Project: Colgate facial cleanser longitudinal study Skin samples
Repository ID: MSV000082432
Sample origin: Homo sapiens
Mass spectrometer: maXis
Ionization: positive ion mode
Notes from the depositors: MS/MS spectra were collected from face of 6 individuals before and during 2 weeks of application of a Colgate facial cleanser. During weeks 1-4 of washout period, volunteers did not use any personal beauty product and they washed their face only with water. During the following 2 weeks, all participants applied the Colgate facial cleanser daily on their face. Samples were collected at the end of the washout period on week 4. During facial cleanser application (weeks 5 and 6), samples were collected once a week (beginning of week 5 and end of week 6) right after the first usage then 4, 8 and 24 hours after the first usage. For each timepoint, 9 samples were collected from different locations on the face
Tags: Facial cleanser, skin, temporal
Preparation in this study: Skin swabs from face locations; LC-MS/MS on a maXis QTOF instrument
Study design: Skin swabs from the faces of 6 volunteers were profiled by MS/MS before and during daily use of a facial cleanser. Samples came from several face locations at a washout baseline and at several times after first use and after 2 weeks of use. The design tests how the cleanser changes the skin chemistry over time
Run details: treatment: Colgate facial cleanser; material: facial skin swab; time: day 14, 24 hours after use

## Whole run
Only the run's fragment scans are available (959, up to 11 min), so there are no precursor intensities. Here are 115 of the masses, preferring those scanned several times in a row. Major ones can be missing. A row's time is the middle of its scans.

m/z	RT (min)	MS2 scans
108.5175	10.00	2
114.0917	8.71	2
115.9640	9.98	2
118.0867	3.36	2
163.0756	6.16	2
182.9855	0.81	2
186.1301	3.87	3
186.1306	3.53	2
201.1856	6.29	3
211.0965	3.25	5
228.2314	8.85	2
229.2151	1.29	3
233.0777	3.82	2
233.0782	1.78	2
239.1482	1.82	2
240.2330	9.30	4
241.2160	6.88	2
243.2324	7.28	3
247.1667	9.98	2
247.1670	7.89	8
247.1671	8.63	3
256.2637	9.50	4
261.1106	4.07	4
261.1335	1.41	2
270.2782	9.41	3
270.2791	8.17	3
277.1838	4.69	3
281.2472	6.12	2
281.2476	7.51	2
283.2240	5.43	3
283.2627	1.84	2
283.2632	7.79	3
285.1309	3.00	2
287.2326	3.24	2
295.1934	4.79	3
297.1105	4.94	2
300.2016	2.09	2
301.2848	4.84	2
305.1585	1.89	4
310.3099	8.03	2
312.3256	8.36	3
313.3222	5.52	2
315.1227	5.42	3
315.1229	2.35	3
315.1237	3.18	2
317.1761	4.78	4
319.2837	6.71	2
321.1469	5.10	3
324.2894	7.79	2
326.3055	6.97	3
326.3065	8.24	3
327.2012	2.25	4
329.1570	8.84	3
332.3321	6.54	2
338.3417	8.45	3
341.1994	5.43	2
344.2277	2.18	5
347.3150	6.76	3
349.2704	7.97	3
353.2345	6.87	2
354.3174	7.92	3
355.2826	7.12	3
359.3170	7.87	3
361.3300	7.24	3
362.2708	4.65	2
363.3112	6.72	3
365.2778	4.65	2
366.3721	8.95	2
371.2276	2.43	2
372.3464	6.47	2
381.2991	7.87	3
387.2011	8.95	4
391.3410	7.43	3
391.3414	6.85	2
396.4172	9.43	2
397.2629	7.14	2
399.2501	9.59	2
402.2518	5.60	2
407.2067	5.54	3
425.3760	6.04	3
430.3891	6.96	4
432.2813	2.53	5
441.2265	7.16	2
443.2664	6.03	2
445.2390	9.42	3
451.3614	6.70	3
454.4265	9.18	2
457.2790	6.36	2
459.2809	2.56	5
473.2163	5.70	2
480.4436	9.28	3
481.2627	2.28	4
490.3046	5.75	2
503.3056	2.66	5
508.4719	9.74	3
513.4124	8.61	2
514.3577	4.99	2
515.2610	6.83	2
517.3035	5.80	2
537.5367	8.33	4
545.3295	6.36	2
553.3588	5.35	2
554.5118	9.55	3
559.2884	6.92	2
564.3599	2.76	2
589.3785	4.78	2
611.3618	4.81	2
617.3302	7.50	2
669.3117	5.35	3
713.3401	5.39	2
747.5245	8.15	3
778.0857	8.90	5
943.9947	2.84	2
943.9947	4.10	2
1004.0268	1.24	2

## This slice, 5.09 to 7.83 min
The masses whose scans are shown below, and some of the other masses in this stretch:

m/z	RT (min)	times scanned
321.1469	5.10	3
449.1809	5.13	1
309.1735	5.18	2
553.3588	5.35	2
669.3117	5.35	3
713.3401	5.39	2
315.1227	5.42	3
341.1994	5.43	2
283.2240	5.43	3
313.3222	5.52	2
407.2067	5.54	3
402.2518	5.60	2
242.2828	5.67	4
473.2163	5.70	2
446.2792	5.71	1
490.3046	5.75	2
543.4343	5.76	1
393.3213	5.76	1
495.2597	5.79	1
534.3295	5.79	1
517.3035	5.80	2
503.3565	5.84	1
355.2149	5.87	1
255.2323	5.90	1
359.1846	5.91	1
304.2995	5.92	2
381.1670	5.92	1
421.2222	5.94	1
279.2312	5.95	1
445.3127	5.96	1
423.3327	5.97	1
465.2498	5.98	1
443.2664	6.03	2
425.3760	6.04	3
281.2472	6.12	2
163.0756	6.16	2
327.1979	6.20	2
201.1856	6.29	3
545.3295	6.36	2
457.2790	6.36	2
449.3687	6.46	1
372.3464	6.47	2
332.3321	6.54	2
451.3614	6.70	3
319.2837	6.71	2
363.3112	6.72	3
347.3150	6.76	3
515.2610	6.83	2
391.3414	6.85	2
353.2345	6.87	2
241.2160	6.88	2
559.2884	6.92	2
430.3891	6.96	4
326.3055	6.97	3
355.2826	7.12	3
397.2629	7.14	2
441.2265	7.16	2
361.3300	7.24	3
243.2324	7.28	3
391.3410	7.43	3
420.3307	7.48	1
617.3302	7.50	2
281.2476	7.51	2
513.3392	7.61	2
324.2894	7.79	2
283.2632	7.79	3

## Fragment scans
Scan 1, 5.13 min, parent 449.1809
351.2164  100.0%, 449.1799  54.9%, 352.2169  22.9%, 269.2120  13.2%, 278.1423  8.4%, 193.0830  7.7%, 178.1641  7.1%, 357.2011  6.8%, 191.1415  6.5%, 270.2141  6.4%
Likely formula C18H34O9S ([M+Na]+, ion C18H34NaO9S+). Likely class: Fatty Acyls. Another ion of the same compound would help confirm this.

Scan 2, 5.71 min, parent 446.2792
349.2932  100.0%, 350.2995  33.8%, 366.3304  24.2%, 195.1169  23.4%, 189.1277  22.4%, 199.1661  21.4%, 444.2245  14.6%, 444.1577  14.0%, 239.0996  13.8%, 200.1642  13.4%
Best ion formula, uncertain: C19H44NO8S+. This scan alone may not settle the call.
Possible structures for C19H40O8S [M+NH4]+ (probability): CCCCCCCCCCCOCCOCCOCCOCCOS(=O)(=O)O (0.32) | other (0.68)

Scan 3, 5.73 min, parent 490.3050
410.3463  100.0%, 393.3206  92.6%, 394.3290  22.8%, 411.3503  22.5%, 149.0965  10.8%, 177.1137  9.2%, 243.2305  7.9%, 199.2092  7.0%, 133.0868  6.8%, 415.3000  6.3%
Mass differences fit SO3 to 410.3463. Fragment formulas: 393.3206 C21H45O6+, 243.2305 C15H31O2+, 149.0965 C10H13O+, 133.0868 C6H13O3+. Likely formula C21H44O9S ([M+NH4]+, ion C21H48NO9S+).

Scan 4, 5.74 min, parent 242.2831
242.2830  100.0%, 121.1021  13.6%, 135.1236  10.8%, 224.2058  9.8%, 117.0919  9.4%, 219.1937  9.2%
Best ion formula, uncertain: C16H36N+.

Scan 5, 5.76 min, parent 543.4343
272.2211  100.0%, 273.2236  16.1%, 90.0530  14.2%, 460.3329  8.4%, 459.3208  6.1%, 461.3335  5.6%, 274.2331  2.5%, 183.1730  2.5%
Likely formula C15H29NO3 ([2M+H]+, ion C30H59N2O6+). Another ion of the same compound would help confirm this.

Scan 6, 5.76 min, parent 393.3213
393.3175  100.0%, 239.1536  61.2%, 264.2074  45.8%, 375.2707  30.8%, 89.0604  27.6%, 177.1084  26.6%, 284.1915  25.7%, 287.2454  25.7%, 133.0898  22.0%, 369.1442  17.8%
Ion formula C21H45O6+; adduct and structure open. This scan alone may not settle the call. Much of the strong signal is not assigned to this ion.

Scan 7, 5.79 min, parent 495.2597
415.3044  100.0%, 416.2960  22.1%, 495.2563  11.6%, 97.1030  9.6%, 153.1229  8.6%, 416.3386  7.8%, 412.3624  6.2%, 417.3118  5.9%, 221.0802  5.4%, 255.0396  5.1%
Comes out with scan 3, and together they fit one molecule, C21H44O9S, as [M+NH4]+ there and [M+Na]+ here. That would make the ion C21H44NaO9S+.

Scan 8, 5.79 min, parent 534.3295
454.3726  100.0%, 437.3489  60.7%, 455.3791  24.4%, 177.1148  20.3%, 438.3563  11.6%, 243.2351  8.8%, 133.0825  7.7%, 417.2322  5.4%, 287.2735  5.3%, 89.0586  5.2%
Mass differences fit SO3 to 454.3726. Peaks explained: 437.3489 C23H49O7+, 417.2322 C21H37O6S+, 287.2735 C21H35+, 89.0586 C4H9O2+. Best ion formula, uncertain: C23H52NO10S+.

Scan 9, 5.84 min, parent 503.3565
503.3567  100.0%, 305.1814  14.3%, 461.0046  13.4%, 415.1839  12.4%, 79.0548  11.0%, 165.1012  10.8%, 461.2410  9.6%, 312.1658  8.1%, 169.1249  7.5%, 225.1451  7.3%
Low-mass fragments fit 79.0548 C6H7+. No confident formula. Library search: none.

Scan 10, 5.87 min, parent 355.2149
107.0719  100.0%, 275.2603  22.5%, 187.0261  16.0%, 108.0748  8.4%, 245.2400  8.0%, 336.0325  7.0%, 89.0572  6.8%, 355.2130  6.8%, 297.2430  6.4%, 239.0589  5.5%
Mass differences fit SO3 to 275.2603. Best ion formula, uncertain: C16H35O6S+. This scan alone may not settle the call. Much of the strong signal is not assigned to this ion.

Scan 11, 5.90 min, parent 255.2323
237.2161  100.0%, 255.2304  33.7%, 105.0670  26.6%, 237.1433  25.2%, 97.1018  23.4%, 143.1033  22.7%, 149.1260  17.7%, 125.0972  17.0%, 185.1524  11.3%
Assigned product ions: 185.1524 C11H21O2+, 125.0972 C8H13O+, 97.1018 C7H13+. Likely formula C16H30O2 ([M+H]+, ion C16H31O2+). Much of the strong signal is not assigned to this ion.

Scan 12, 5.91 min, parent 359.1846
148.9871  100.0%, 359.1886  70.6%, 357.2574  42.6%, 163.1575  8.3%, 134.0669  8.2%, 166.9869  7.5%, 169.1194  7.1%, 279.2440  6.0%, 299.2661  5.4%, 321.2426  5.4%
Likely formula C16H32O5S ([M+Na]+, ion C16H32NaO5S+). This scan alone may not settle the call.
Possible structures for C16H32O5S [M+Na]+ (probability): 2-tetradecanoyloxyethanesulfonic acid, CCCCCCCCCCCCCC(=O)OCCS(=O)(=O)O (0.10) | other (0.90)

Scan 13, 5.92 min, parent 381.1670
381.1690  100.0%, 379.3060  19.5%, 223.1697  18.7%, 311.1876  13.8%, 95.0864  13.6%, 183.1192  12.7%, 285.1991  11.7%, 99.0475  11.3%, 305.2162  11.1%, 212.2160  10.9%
Elutes with scan 12, and the two masses fit one molecule, C16H32O5S, as [M+Na]+ there and [M+2Na-H]+ here. Without that clue: Low-mass fragments fit 95.0864 C7H11+. No confident formula. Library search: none.

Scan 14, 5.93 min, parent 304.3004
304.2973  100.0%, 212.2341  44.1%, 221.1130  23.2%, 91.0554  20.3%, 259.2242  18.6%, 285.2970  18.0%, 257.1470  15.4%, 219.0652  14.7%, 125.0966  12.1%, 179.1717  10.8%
Best ion formula, uncertain: C21H38N+. Much of the strong signal is not assigned to this ion.

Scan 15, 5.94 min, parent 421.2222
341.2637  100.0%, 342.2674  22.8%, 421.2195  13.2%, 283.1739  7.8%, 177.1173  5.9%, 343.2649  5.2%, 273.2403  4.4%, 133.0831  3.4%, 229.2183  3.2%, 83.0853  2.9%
Mass differences fit SO3 to 341.2637. Likely formula C18H38O7S ([M+Na]+, ion C18H38NaO7S+). Likely class: Organic sulfuric acids and derivatives. This scan alone may not settle the call.
Possible structures for C18H38O7S [M+Na]+ (probability): 2-[2-(2-dodecoxyethoxy)ethoxy]ethyl hydrogen sulfate, CCCCCCCCCCCCOCCOCCOCCOS(=O)(=O)O (0.41) | other (0.59)

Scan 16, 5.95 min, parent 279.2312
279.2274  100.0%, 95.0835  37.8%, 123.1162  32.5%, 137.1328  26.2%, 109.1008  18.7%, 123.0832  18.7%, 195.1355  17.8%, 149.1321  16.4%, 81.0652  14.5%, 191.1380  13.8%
Low-mass fragments fit 149.1321 C11H17+, 137.1328 C10H17+, 123.1162 C9H15+, 109.1008 C8H13+. No confident formula. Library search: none.

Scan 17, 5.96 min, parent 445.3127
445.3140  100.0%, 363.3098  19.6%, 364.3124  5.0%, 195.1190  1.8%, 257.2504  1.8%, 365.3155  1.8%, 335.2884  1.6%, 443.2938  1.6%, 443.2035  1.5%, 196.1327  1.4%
Likely formula C22H46O7 ([M+Na]+, ion C22H46NaO7+). Another ion of the same compound would help confirm this.

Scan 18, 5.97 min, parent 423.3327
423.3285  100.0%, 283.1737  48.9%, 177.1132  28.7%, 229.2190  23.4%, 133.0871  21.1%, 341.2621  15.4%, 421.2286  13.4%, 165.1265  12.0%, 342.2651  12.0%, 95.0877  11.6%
Appears at about the same time as scan 17, and together they fit one molecule, C22H46O7, as [M+Na]+ there and [M+H]+ here. The ion is then C22H47O7+.

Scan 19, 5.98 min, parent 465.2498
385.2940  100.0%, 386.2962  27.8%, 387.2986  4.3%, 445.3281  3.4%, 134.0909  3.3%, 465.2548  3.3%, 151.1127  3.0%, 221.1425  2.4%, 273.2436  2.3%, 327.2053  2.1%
Mass differences fit SO3 to 385.2940. [M+Na]+ of C20H42O8S; a weak lead is CCCCCCCCCCCCOCCOCCOCCOCCOS(=O)(=O)O or something close to it.

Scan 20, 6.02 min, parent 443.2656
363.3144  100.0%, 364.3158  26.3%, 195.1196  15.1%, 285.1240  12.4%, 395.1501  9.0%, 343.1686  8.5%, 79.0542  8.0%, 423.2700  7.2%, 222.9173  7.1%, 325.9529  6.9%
Appears at about the same time as scan 19, and together they fit one molecule, C20H42O8S, as [M+Na]+ there and [M+H]+ here. That would make the ion C20H43O8S+.

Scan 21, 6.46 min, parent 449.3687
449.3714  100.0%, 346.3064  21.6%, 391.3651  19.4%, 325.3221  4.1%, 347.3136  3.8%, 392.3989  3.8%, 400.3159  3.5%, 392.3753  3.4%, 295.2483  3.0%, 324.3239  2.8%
Ion formula C25H50N2NaO3+; adduct and structure open. Another ion of the same compound would help confirm this.

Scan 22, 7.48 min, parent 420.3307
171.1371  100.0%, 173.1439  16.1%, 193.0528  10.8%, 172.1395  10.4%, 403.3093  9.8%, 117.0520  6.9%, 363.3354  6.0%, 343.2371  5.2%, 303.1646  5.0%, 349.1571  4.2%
Ion formula C22H46NO6+; adduct and structure open. Another ion of the same compound would help confirm this.

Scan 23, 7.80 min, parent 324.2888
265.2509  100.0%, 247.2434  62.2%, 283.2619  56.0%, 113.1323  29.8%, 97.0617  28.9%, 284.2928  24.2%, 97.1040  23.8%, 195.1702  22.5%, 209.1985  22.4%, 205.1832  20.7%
Peaks explained: 283.2619 C18H35O2+, 265.2509 C18H33O+, 247.2434 C18H31+, 113.1323 C8H17+. Ion formula C20H38NO2+; adduct and structure open.

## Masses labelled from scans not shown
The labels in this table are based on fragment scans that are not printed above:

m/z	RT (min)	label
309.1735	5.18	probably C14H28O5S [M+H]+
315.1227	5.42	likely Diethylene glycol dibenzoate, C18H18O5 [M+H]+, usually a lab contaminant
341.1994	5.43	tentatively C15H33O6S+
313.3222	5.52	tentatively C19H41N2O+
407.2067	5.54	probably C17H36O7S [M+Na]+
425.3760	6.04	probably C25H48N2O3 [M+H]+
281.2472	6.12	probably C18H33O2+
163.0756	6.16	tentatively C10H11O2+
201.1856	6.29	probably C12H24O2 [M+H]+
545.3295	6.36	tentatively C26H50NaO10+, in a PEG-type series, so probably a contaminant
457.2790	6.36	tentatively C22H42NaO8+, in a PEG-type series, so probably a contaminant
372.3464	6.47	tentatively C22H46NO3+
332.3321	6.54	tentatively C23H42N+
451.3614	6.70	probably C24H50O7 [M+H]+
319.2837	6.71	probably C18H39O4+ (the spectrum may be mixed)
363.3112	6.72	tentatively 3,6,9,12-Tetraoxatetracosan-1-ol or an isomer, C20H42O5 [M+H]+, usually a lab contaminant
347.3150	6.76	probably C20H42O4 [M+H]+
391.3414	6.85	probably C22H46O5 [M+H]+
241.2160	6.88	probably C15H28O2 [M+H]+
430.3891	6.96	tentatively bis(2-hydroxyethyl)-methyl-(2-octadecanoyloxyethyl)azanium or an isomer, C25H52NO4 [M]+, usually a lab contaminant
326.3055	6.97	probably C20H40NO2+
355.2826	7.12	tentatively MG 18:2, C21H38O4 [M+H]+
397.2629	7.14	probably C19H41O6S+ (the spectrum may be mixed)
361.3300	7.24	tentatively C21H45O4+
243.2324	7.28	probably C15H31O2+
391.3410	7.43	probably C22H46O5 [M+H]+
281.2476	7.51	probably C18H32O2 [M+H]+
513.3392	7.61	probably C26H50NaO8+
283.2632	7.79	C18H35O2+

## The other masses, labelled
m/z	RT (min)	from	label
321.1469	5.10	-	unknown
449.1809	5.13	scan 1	probably C18H34O9S [M+Na]+
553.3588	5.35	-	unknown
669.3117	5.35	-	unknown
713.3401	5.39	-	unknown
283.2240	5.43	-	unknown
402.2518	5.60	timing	probably [M+NH4]+ of the molecule that gives 407.2067 (C17H36O7S)
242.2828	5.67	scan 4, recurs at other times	tentatively C16H36N+ (perhaps background, or a peak's tail)
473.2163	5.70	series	likely an ethoxylated polymer, in a series with steps of C2H4O
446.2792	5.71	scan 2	tentatively C19H44NO8S+
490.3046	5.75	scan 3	probably C21H44O9S [M+NH4]+
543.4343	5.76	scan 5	probably C15H29NO3 [2M+H]+
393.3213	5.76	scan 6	probably C21H45O6+ (the spectrum may be mixed)
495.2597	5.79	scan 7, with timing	probably [M+Na]+ of the molecule that gives 490.3046 (C21H44O9S)
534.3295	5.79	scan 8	tentatively C23H52NO10S+
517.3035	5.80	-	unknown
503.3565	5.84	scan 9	unknown
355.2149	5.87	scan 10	tentatively C16H35O6S+ (the spectrum may be mixed)
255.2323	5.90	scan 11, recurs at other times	probably C16H30O2 [M+H]+ (the spectrum may be mixed) (perhaps background, or a peak's tail)
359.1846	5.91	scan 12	probably C16H32O5S [M+Na]+
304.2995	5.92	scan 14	tentatively C21H38N+ (the spectrum may be mixed)
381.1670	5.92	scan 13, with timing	probably [M+2Na-H]+ of the molecule that gives 359.1846 (C16H32O5S)
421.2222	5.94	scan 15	probably C18H38O7S [M+Na]+
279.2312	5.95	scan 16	unknown
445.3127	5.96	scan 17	probably C22H46O7 [M+Na]+
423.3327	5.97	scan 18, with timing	probably [M+H]+ of the molecule that gives 445.3127 (C22H46O7)
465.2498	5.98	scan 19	tentatively CCCCCCCCCCCCOCCOCCOCCOCCOS(=O)(=O)O or an isomer, C20H42O8S [M+Na]+, usually a lab contaminant
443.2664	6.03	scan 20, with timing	probably [M+H]+ of the molecule that gives 465.2498 (tentatively CCCCCCCCCCCCOCCOCCOCCOCCOS(=O)(=O)O or an isomer), usually a lab contaminant
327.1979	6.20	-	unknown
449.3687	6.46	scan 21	probably C25H50N2NaO3+
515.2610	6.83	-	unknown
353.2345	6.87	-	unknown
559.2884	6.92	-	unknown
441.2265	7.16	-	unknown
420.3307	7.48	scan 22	probably C22H46NO6+
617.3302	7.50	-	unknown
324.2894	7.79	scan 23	C20H38NO2+

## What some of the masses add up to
- At 5.54 min, 2 masses probably come from one molecule, C17H36O7S: 407.2067 [M+Na]+ and 402.2518 [M+NH4]+.
- At 5.75 min, 2 masses probably come from one molecule, C21H44O9S: 490.3046 [M+NH4]+ and 495.2597 [M+Na]+.
- At 5.91 min, 2 masses probably come from one molecule, C16H32O5S: 359.1846 [M+Na]+ and 381.1670 [M+2Na-H]+.
- At 5.96 min, 2 masses probably come from one molecule, C22H46O7: 445.3127 [M+Na]+ and 423.3327 [M+H]+.
- At 5.98 min, 2 masses probably come from one molecule, tentatively CCCCCCCCCCCCOCCOCCOCCOCCOS(=O)(=O)O or an isomer (C20H42O8S), usually a lab contaminant: 465.2498 [M+Na]+ and 443.2664 [M+H]+.